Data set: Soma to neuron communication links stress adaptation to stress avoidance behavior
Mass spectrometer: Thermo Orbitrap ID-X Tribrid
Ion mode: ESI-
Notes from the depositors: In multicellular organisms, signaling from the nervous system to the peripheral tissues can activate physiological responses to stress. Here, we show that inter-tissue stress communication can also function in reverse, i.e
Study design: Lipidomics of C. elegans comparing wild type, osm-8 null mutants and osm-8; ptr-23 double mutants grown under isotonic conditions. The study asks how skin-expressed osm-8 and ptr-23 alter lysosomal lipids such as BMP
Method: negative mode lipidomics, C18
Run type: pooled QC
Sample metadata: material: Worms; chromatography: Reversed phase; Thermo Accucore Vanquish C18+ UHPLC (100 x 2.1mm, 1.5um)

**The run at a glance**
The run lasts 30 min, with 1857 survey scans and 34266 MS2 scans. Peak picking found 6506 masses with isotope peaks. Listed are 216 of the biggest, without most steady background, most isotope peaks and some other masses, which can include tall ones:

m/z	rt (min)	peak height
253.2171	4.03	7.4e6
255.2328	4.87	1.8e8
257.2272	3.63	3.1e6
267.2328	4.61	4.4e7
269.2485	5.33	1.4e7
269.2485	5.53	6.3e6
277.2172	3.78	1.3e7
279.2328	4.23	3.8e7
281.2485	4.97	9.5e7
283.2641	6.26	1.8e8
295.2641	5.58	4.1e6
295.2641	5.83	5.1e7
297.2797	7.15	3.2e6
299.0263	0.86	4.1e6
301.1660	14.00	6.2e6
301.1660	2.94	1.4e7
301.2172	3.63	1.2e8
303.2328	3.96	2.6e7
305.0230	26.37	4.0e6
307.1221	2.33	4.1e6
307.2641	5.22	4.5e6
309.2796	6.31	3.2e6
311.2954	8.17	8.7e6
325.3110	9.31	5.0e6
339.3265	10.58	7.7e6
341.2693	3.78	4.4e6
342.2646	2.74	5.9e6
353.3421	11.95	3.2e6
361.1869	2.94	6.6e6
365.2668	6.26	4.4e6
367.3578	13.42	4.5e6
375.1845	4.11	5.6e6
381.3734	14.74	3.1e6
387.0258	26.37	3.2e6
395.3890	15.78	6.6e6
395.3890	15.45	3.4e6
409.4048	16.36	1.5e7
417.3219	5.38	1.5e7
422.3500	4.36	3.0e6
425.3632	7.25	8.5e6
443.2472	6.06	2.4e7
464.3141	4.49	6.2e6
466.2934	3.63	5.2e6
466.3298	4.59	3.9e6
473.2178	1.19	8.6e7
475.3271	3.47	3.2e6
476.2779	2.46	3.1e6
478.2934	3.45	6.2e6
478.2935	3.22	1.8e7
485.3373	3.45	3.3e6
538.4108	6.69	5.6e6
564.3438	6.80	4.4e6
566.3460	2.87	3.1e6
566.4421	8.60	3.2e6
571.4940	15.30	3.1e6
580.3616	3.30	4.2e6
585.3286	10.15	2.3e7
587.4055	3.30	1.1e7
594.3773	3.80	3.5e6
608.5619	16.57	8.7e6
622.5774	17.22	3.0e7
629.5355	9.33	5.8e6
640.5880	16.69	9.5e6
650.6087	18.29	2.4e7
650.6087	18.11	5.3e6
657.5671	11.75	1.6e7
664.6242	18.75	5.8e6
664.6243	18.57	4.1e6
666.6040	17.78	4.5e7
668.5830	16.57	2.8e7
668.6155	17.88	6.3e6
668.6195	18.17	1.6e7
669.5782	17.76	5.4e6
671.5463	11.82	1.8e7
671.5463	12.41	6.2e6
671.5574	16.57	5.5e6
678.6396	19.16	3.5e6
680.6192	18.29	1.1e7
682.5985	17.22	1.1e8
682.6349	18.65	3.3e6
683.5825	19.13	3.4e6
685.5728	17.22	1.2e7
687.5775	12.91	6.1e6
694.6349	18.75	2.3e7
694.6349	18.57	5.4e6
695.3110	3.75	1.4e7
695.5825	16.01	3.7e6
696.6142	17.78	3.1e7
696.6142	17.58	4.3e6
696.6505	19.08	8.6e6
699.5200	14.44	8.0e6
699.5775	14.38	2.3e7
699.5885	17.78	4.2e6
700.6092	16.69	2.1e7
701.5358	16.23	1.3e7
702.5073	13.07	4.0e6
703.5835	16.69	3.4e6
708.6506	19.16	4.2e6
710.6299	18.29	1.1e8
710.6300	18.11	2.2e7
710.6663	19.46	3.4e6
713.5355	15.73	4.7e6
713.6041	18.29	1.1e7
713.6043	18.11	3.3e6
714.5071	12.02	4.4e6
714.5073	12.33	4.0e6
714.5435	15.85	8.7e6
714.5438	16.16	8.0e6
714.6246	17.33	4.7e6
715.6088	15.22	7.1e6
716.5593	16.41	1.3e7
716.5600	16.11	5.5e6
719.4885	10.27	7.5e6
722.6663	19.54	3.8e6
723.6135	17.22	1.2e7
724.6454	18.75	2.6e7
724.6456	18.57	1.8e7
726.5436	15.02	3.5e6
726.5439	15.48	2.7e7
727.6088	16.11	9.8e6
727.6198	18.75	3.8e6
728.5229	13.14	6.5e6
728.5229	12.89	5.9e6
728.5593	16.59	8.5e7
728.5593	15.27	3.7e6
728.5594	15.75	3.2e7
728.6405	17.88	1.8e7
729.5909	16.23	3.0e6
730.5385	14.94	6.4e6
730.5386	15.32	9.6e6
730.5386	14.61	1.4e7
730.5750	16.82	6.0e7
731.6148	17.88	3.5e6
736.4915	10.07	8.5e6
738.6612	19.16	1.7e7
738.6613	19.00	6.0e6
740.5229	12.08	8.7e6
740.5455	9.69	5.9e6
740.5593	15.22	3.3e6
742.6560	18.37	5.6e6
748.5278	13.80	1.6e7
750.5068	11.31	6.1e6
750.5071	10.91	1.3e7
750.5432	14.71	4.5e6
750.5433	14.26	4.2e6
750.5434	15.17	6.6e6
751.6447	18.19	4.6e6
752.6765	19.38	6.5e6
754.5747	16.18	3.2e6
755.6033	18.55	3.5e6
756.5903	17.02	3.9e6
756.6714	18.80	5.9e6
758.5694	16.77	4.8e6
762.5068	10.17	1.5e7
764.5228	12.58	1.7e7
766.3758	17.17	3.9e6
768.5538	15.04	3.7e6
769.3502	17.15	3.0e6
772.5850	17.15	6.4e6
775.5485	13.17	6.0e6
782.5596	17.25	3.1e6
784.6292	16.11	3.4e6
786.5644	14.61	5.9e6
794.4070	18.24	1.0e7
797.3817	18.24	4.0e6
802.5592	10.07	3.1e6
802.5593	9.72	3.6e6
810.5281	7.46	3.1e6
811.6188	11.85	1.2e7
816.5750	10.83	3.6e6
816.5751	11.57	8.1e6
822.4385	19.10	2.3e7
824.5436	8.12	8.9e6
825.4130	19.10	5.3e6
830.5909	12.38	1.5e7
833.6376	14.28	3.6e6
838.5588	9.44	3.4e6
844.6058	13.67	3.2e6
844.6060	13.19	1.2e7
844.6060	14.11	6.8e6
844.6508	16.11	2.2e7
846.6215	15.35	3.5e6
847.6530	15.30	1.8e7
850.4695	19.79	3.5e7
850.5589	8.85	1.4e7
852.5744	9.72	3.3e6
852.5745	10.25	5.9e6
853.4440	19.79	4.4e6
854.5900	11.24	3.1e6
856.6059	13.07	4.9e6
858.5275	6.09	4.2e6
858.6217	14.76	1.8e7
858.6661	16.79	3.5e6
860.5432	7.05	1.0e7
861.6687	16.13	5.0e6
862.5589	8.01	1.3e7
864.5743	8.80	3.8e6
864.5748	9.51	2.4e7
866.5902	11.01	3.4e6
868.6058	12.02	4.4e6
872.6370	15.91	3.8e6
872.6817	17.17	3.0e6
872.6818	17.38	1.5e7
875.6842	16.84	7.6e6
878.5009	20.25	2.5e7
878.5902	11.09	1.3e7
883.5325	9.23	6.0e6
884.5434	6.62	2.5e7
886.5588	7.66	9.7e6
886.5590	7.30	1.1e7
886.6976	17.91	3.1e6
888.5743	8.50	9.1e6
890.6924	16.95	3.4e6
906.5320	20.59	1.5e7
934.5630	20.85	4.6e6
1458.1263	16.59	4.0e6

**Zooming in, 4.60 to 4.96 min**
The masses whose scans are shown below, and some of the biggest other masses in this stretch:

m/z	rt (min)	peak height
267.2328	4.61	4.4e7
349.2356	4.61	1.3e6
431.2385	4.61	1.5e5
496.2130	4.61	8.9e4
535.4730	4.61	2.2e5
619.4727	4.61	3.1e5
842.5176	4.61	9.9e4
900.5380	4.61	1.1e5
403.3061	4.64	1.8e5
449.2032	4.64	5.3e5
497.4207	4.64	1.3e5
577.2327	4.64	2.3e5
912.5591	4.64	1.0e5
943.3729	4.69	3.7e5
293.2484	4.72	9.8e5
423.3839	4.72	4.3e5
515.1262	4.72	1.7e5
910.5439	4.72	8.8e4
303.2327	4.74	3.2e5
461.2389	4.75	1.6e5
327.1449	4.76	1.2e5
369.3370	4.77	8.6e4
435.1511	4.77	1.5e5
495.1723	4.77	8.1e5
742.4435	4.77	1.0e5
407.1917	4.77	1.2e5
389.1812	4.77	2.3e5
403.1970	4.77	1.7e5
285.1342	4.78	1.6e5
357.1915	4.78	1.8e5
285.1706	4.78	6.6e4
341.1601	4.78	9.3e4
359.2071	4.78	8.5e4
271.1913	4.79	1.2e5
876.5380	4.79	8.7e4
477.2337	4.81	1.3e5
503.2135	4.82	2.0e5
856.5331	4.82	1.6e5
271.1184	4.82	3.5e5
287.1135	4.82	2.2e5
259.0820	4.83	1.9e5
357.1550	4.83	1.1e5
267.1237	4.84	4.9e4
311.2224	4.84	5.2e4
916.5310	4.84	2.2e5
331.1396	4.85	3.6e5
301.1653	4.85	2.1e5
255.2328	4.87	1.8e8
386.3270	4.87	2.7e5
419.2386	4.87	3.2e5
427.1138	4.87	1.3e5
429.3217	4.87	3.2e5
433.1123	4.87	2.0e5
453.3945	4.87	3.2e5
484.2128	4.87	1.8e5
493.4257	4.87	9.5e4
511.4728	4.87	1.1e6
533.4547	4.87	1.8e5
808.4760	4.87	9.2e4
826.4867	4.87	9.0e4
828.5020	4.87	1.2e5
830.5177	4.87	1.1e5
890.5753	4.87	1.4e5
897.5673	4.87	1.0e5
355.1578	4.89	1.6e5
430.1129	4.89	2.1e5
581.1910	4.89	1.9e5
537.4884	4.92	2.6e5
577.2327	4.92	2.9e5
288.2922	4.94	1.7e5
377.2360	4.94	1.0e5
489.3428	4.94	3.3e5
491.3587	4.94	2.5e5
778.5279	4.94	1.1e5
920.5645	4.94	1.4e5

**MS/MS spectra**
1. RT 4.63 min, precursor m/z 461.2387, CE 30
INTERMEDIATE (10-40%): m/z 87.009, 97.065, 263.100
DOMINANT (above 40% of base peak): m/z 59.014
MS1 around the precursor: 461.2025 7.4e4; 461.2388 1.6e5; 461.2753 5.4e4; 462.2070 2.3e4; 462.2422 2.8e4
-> Ion formula C22H37O10-; adduct and structure open. This scan alone may not settle the call. Estimated probability 0.98.
Fragment ions: 97.065 = C6H9O-; 87.009 = C3H3O3-; 59.014 = C2H3O2-

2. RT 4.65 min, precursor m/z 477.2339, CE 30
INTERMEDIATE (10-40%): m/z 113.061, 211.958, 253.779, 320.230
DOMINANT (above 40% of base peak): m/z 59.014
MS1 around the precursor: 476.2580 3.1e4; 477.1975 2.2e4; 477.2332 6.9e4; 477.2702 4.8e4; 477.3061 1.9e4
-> Ion formula probably C22H37O11-. This scan alone may not settle the call. Estimated probability 0.83. The spectrum may be mixed.
Fragment ions: 113.061 = C6H9O2-; 59.014 = C2H3O2-

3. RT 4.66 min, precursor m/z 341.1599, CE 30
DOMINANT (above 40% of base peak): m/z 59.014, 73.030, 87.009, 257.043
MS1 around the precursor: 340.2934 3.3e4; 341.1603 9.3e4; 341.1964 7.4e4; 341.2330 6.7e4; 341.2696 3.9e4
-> Ion formula C17H25O7-; adduct and structure open. Estimated probability 0.90.
Fragment ions: 87.009 = C3H3O3-; 73.030 = C3H5O2-; 59.014 = C2H3O2-

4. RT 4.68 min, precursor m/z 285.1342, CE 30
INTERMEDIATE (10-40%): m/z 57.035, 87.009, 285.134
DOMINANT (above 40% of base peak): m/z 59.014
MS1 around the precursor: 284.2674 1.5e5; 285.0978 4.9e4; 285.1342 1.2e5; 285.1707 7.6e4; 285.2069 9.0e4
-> Likely formula C14H22O6 ([M-H]-, ion C14H21O6-). Estimated probability 0.84. The spectrum may be mixed.
Fragment ions: 285.134 = C14H21O6- (precursor); 87.009 = C3H3O3- loss of C11H18O3; 59.014 = C2H3O2-; 57.035 = C3H5O-

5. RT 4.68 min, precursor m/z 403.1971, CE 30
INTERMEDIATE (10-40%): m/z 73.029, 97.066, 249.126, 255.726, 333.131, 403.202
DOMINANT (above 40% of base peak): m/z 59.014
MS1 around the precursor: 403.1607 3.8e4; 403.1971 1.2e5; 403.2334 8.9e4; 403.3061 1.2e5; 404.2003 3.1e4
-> Ion formula C19H31O9-; adduct and structure open. This scan alone may not settle the call. Estimated probability 0.91. The spectrum may be mixed.
Fragment ions: 403.202 = C19H31O9- (precursor); 97.066 = C6H9O-; 73.029 = C3H5O2-; 59.014 = C2H3O2-

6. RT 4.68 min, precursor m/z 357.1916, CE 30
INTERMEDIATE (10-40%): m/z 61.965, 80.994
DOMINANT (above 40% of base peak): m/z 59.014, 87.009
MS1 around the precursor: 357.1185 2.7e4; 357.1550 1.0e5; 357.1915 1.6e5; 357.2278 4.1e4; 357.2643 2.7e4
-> Ion formula probably C18H29O7-. Estimated probability 0.86. The spectrum may be mixed.
Fragment ions: 87.009 = C3H3O3-; 59.014 = C2H3O2-

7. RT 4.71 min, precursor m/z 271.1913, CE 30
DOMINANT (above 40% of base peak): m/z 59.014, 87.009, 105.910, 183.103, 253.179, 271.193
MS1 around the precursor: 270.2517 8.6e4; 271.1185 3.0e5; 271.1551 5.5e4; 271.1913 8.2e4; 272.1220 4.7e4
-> Ion formula C15H27O4-; adduct and structure open. Estimated probability 0.98.
Fragment ions: 271.193 = C15H27O4- (precursor); 183.103 = C10H15O3- loss of C5H12O; 87.009 = C3H3O3- loss of C12H24O; 59.014 = C2H3O2-

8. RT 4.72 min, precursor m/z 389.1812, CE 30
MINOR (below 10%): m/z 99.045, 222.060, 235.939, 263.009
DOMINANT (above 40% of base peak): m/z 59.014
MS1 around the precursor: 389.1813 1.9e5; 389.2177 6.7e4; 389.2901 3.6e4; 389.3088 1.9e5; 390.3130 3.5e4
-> Ion formula C18H29O9-; adduct and structure open. Estimated probability 0.92.
Fragment ions: 99.045 = C5H7O2-; 59.014 = C2H3O2-

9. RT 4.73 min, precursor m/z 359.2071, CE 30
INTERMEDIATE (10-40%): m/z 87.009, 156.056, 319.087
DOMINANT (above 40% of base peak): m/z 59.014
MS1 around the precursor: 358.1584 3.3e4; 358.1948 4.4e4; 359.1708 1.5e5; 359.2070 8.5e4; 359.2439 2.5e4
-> Ion formula C18H31O7-; adduct and structure open. Estimated probability 0.90.
Fragment ions: 87.009 = C3H3O3-; 59.014 = C2H3O2-

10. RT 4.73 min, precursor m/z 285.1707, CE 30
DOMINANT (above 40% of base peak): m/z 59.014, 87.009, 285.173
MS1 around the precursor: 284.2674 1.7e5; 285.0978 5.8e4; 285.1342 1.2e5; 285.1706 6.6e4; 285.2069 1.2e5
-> Ion formula C15H25O5-; adduct and structure open. Estimated probability 0.93.
Fragment ions: 285.173 = C15H25O5- (precursor); 87.009 = C3H3O3- loss of C12H22O2; 59.014 = C2H3O2-

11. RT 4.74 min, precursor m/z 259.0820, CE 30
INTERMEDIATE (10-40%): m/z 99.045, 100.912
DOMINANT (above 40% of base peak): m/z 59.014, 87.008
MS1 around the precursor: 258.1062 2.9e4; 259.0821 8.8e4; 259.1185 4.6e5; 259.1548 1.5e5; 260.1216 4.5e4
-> Ion formula C11H15O7-; adduct and structure open. Estimated probability 0.99.
Fragment ions: 99.045 = C5H7O2- loss of C6H8O5; 87.008 = C3H3O3- loss of C8H12O4; 59.014 = C2H3O2-

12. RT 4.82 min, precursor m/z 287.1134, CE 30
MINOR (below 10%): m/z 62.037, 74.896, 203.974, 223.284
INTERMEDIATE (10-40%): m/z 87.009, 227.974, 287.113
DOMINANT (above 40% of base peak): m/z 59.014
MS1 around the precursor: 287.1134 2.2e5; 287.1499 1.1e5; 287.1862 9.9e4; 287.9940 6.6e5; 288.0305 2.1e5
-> Ion formula probably C13H19O7-. Estimated probability 0.56.
Fragment ions: 287.113 = C13H19O7- (precursor); 87.009 = C3H3O3-; 59.014 = C2H3O2-

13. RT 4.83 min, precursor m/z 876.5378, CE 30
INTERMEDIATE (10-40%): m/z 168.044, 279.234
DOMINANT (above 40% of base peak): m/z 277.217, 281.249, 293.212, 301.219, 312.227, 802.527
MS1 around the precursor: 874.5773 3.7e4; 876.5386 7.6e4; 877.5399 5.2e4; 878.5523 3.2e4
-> Ion formula probably C48H79NO11P-. Estimated probability 0.64.
Fragment ions: 293.212 = C18H29O3-; 281.249 = C18H33O2-; 277.217 = C18H29O2-; 168.044 = C4H11NO4P-

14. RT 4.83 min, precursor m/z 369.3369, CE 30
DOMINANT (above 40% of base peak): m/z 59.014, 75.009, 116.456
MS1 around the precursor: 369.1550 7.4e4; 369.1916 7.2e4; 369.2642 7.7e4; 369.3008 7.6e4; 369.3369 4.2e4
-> Ion formula C23H45O3-; adduct and structure open. This scan alone may not settle the call. Estimated probability 0.96. The spectrum may be mixed.
Fragment ions: 75.009 = C2H3O3-; 59.014 = C2H3O2-

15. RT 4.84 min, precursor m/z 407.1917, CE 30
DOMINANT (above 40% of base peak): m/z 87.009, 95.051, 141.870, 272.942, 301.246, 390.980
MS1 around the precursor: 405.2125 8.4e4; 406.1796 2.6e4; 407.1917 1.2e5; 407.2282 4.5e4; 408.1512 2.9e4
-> Ion formula probably C18H31O10-. This scan alone may not settle the call. Much of the strong signal is not assigned to this ion.

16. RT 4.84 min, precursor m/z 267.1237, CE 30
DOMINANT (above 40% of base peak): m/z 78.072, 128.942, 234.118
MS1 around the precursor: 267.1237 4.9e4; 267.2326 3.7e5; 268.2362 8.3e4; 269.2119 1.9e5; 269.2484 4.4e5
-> Ion formula probably C14H19O5-. Another ion of the same compound would help confirm this. The spectrum may be mixed.

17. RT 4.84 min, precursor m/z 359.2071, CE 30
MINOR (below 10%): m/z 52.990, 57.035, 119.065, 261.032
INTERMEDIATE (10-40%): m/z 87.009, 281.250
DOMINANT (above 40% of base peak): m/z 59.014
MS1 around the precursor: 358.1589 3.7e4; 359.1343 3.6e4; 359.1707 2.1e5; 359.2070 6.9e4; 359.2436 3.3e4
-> Ion formula C18H31O7-; adduct and structure open. Estimated probability 0.98.
Fragment ions: 87.009 = C3H3O3-; 59.014 = C2H3O2-; 57.035 = C3H5O-

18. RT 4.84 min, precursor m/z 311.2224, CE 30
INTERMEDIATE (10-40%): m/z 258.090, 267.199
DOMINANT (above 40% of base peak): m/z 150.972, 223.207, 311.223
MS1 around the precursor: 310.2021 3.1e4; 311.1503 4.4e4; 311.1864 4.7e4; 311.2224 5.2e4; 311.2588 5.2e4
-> Ion formula C18H31O4-; adduct and structure open. The spectrum may be mixed.

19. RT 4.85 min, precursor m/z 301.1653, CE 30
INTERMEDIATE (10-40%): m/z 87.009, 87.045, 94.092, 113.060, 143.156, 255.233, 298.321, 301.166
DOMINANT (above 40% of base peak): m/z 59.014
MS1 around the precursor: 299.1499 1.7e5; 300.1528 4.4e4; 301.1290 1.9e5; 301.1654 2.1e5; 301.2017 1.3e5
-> Ion formula C15H25O6-; adduct and structure open. This scan alone may not settle the call. Estimated probability 0.97. The spectrum may be mixed.
Fragment ions: 301.166 = C15H25O6- (precursor); 87.045 = C4H7O2-; 87.009 = C3H3O3-; 59.014 = C2H3O2-

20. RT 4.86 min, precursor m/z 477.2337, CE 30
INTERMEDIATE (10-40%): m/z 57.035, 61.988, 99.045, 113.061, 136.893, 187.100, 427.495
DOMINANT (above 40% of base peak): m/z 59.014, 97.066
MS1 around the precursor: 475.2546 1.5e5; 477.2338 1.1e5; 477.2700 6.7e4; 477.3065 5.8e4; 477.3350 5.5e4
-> Ion formula C22H37O11-; adduct and structure open. This scan alone may not settle the call. Estimated probability 0.94. The spectrum may be mixed.
Fragment ions: 113.061 = C6H9O2-; 99.045 = C5H7O2-; 97.066 = C6H9O-; 59.014 = C2H3O2-; 57.035 = C3H5O-

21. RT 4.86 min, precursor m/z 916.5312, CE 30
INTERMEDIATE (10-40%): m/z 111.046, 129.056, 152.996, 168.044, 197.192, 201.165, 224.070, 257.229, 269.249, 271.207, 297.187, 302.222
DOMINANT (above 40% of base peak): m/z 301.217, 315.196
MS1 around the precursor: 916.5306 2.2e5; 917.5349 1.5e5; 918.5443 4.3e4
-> Ion formula probably C48H80NNaO12P-. Another ion of the same compound would help confirm this. Estimated probability 0.74.
Fragment ions: 315.196 = C20H27O3-; 301.217 = C20H29O2-; 297.187 = C20H25O2-; 271.207 = C19H27O-; 269.249 = C17H33O2-; 201.165 = C15H21-; 129.056 = C6H9O3-; 111.046 = C6H7O2-

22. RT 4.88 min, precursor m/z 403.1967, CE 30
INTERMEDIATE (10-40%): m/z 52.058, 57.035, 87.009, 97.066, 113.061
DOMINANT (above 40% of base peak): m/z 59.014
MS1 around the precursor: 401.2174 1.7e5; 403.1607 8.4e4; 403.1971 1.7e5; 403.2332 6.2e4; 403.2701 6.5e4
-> Ion formula C19H31O9-; adduct and structure open. Estimated probability 0.99.
Fragment ions: 113.061 = C6H9O2-; 97.066 = C6H9O-; 87.009 = C3H3O3-; 59.014 = C2H3O2-; 57.035 = C3H5O-

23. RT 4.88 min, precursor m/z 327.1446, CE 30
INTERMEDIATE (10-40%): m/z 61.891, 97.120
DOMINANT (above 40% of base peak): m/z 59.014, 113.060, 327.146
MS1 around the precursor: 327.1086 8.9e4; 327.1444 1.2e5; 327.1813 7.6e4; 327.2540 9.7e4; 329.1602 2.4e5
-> Ion formula C16H23O7-; adduct and structure open. Estimated probability 0.90.
Fragment ions: 327.146 = C16H23O7- (precursor); 113.060 = C6H9O2-; 59.014 = C2H3O2-

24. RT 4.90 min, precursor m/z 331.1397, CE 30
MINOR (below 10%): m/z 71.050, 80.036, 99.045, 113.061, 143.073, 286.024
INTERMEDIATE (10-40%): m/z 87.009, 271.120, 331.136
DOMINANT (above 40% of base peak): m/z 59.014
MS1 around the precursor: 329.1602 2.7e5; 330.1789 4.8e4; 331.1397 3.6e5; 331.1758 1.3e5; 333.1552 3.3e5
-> Ion formula C15H23O8-; adduct and structure open. Estimated probability 1.00.
Fragment ions: 331.136 = C15H23O8- (precursor); 113.061 = C6H9O2-; 99.045 = C5H7O2-; 87.009 = C3H3O3-; 71.050 = C4H7O-; 59.014 = C2H3O2-

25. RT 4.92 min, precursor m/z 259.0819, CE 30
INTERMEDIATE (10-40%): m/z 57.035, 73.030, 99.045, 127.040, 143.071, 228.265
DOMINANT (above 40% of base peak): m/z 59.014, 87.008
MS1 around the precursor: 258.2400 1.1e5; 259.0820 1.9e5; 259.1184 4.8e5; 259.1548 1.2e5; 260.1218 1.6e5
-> Ion formula C11H15O7-; adduct and structure open. Estimated probability 0.99.
Fragment ions: 143.071 = C7H11O3- loss of C4H4O4; 127.040 = C6H7O3- loss of C5H8O4; 99.045 = C5H7O2- loss of C6H8O5; 87.008 = C3H3O3- loss of C8H12O4; 73.030 = C3H5O2- loss of C8H10O5; 59.014 = C2H3O2-; 57.035 = C3H5O-

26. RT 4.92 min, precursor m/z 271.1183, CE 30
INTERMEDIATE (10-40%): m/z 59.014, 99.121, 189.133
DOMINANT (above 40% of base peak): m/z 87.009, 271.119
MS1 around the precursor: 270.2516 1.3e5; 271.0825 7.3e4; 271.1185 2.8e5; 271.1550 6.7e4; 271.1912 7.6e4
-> Ion formula C13H19O6-; adduct and structure open. Estimated probability 0.92.
Fragment ions: 271.119 = C13H19O6- (precursor); 87.009 = C3H3O3- loss of C10H16O3; 59.014 = C2H3O2-

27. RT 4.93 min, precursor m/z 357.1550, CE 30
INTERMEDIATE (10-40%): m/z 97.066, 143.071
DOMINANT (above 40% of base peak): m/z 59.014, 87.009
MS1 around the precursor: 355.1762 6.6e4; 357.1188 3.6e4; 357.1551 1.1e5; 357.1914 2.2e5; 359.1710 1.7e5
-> Ion formula C17H25O8-; adduct and structure open. Estimated probability 0.96.
Fragment ions: 143.071 = C7H11O3-; 97.066 = C6H9O-; 87.009 = C3H3O3-; 59.014 = C2H3O2-

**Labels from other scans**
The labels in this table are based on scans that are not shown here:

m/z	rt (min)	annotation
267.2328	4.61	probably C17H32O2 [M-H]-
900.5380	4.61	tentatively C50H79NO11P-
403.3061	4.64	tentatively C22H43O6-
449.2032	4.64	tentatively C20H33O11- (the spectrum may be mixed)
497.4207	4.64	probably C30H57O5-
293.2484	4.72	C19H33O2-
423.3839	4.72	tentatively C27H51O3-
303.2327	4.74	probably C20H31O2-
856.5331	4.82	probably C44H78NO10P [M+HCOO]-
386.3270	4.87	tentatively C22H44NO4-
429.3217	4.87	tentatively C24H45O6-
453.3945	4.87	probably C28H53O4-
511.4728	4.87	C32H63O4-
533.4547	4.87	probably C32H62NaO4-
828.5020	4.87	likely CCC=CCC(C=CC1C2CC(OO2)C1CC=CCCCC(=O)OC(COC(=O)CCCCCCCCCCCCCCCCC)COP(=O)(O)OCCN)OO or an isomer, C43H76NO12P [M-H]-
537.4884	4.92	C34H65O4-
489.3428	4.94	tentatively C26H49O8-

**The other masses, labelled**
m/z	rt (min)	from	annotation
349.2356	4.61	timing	probably [M-H+CH3COONa]- of the molecule that gives 267.2328 (C17H32O2)
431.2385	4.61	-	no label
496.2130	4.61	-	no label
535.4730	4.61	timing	probably [2M-H]- of the molecule that gives 267.2328 (C17H32O2)
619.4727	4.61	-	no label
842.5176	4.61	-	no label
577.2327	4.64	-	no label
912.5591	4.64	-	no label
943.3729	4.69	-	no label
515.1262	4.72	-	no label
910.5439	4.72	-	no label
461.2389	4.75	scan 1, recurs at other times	probably C22H37O10- (perhaps background, or a peak's tail)
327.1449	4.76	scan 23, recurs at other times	C16H23O7- (perhaps background, or a peak's tail)
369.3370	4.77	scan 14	probably C23H45O3- (the spectrum may be mixed)
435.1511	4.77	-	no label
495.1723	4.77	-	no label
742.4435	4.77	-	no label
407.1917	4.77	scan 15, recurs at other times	tentatively C18H31O10- (the spectrum may be mixed) (perhaps background, or a peak's tail)
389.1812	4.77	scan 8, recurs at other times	C18H29O9- (perhaps background, or a peak's tail)
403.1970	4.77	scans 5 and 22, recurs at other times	probably C19H31O9- (the spectrum may be mixed) (perhaps background, or a peak's tail)
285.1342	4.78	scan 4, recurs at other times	probably C14H22O6 [M-H]- (the spectrum may be mixed) (perhaps background, or a peak's tail)
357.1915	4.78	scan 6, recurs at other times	tentatively C18H29O7- (the spectrum may be mixed) (perhaps background, or a peak's tail)
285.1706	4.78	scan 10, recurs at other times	C15H25O5- (perhaps background, or a peak's tail)
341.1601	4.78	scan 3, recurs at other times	C17H25O7- (perhaps background, or a peak's tail)
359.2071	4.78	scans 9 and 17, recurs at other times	C18H31O7- (perhaps background, or a peak's tail)
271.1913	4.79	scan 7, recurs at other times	C15H27O4- (perhaps background, or a peak's tail)
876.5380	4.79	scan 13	tentatively C48H79NO11P-
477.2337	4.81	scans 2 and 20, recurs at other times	tentatively C22H37O11- (the spectrum may be mixed) (perhaps background, or a peak's tail)
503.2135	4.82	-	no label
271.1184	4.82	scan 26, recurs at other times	C13H19O6- (perhaps background, or a peak's tail)
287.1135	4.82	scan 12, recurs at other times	tentatively C13H19O7- (perhaps background, or a peak's tail)
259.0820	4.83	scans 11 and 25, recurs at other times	C11H15O7- (perhaps background, or a peak's tail)
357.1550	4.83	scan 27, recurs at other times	C17H25O8- (perhaps background, or a peak's tail)
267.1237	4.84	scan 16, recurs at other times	tentatively C14H19O5- (the spectrum may be mixed) (perhaps background, or a peak's tail)
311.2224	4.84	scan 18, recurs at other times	probably C18H31O4- (the spectrum may be mixed) (perhaps background, or a peak's tail)
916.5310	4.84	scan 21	tentatively C48H80NNaO12P-
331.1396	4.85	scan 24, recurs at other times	C15H23O8- (perhaps background, or a peak's tail)
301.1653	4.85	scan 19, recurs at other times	probably C15H25O6- (the spectrum may be mixed) (perhaps background, or a peak's tail)
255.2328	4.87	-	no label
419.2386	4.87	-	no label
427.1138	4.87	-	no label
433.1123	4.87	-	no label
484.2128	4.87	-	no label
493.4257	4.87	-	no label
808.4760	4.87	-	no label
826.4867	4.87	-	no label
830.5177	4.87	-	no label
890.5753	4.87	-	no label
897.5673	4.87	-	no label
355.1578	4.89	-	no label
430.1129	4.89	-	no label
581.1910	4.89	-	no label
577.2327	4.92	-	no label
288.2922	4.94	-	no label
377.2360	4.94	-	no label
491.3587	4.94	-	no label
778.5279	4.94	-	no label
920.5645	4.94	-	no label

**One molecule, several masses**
- At 4.61 min, 3 masses probably come from one molecule, C17H32O2: 267.2328 [M-H]-, 349.2356 [M-H+CH3COONa]- and 535.4730 [2M-H]-.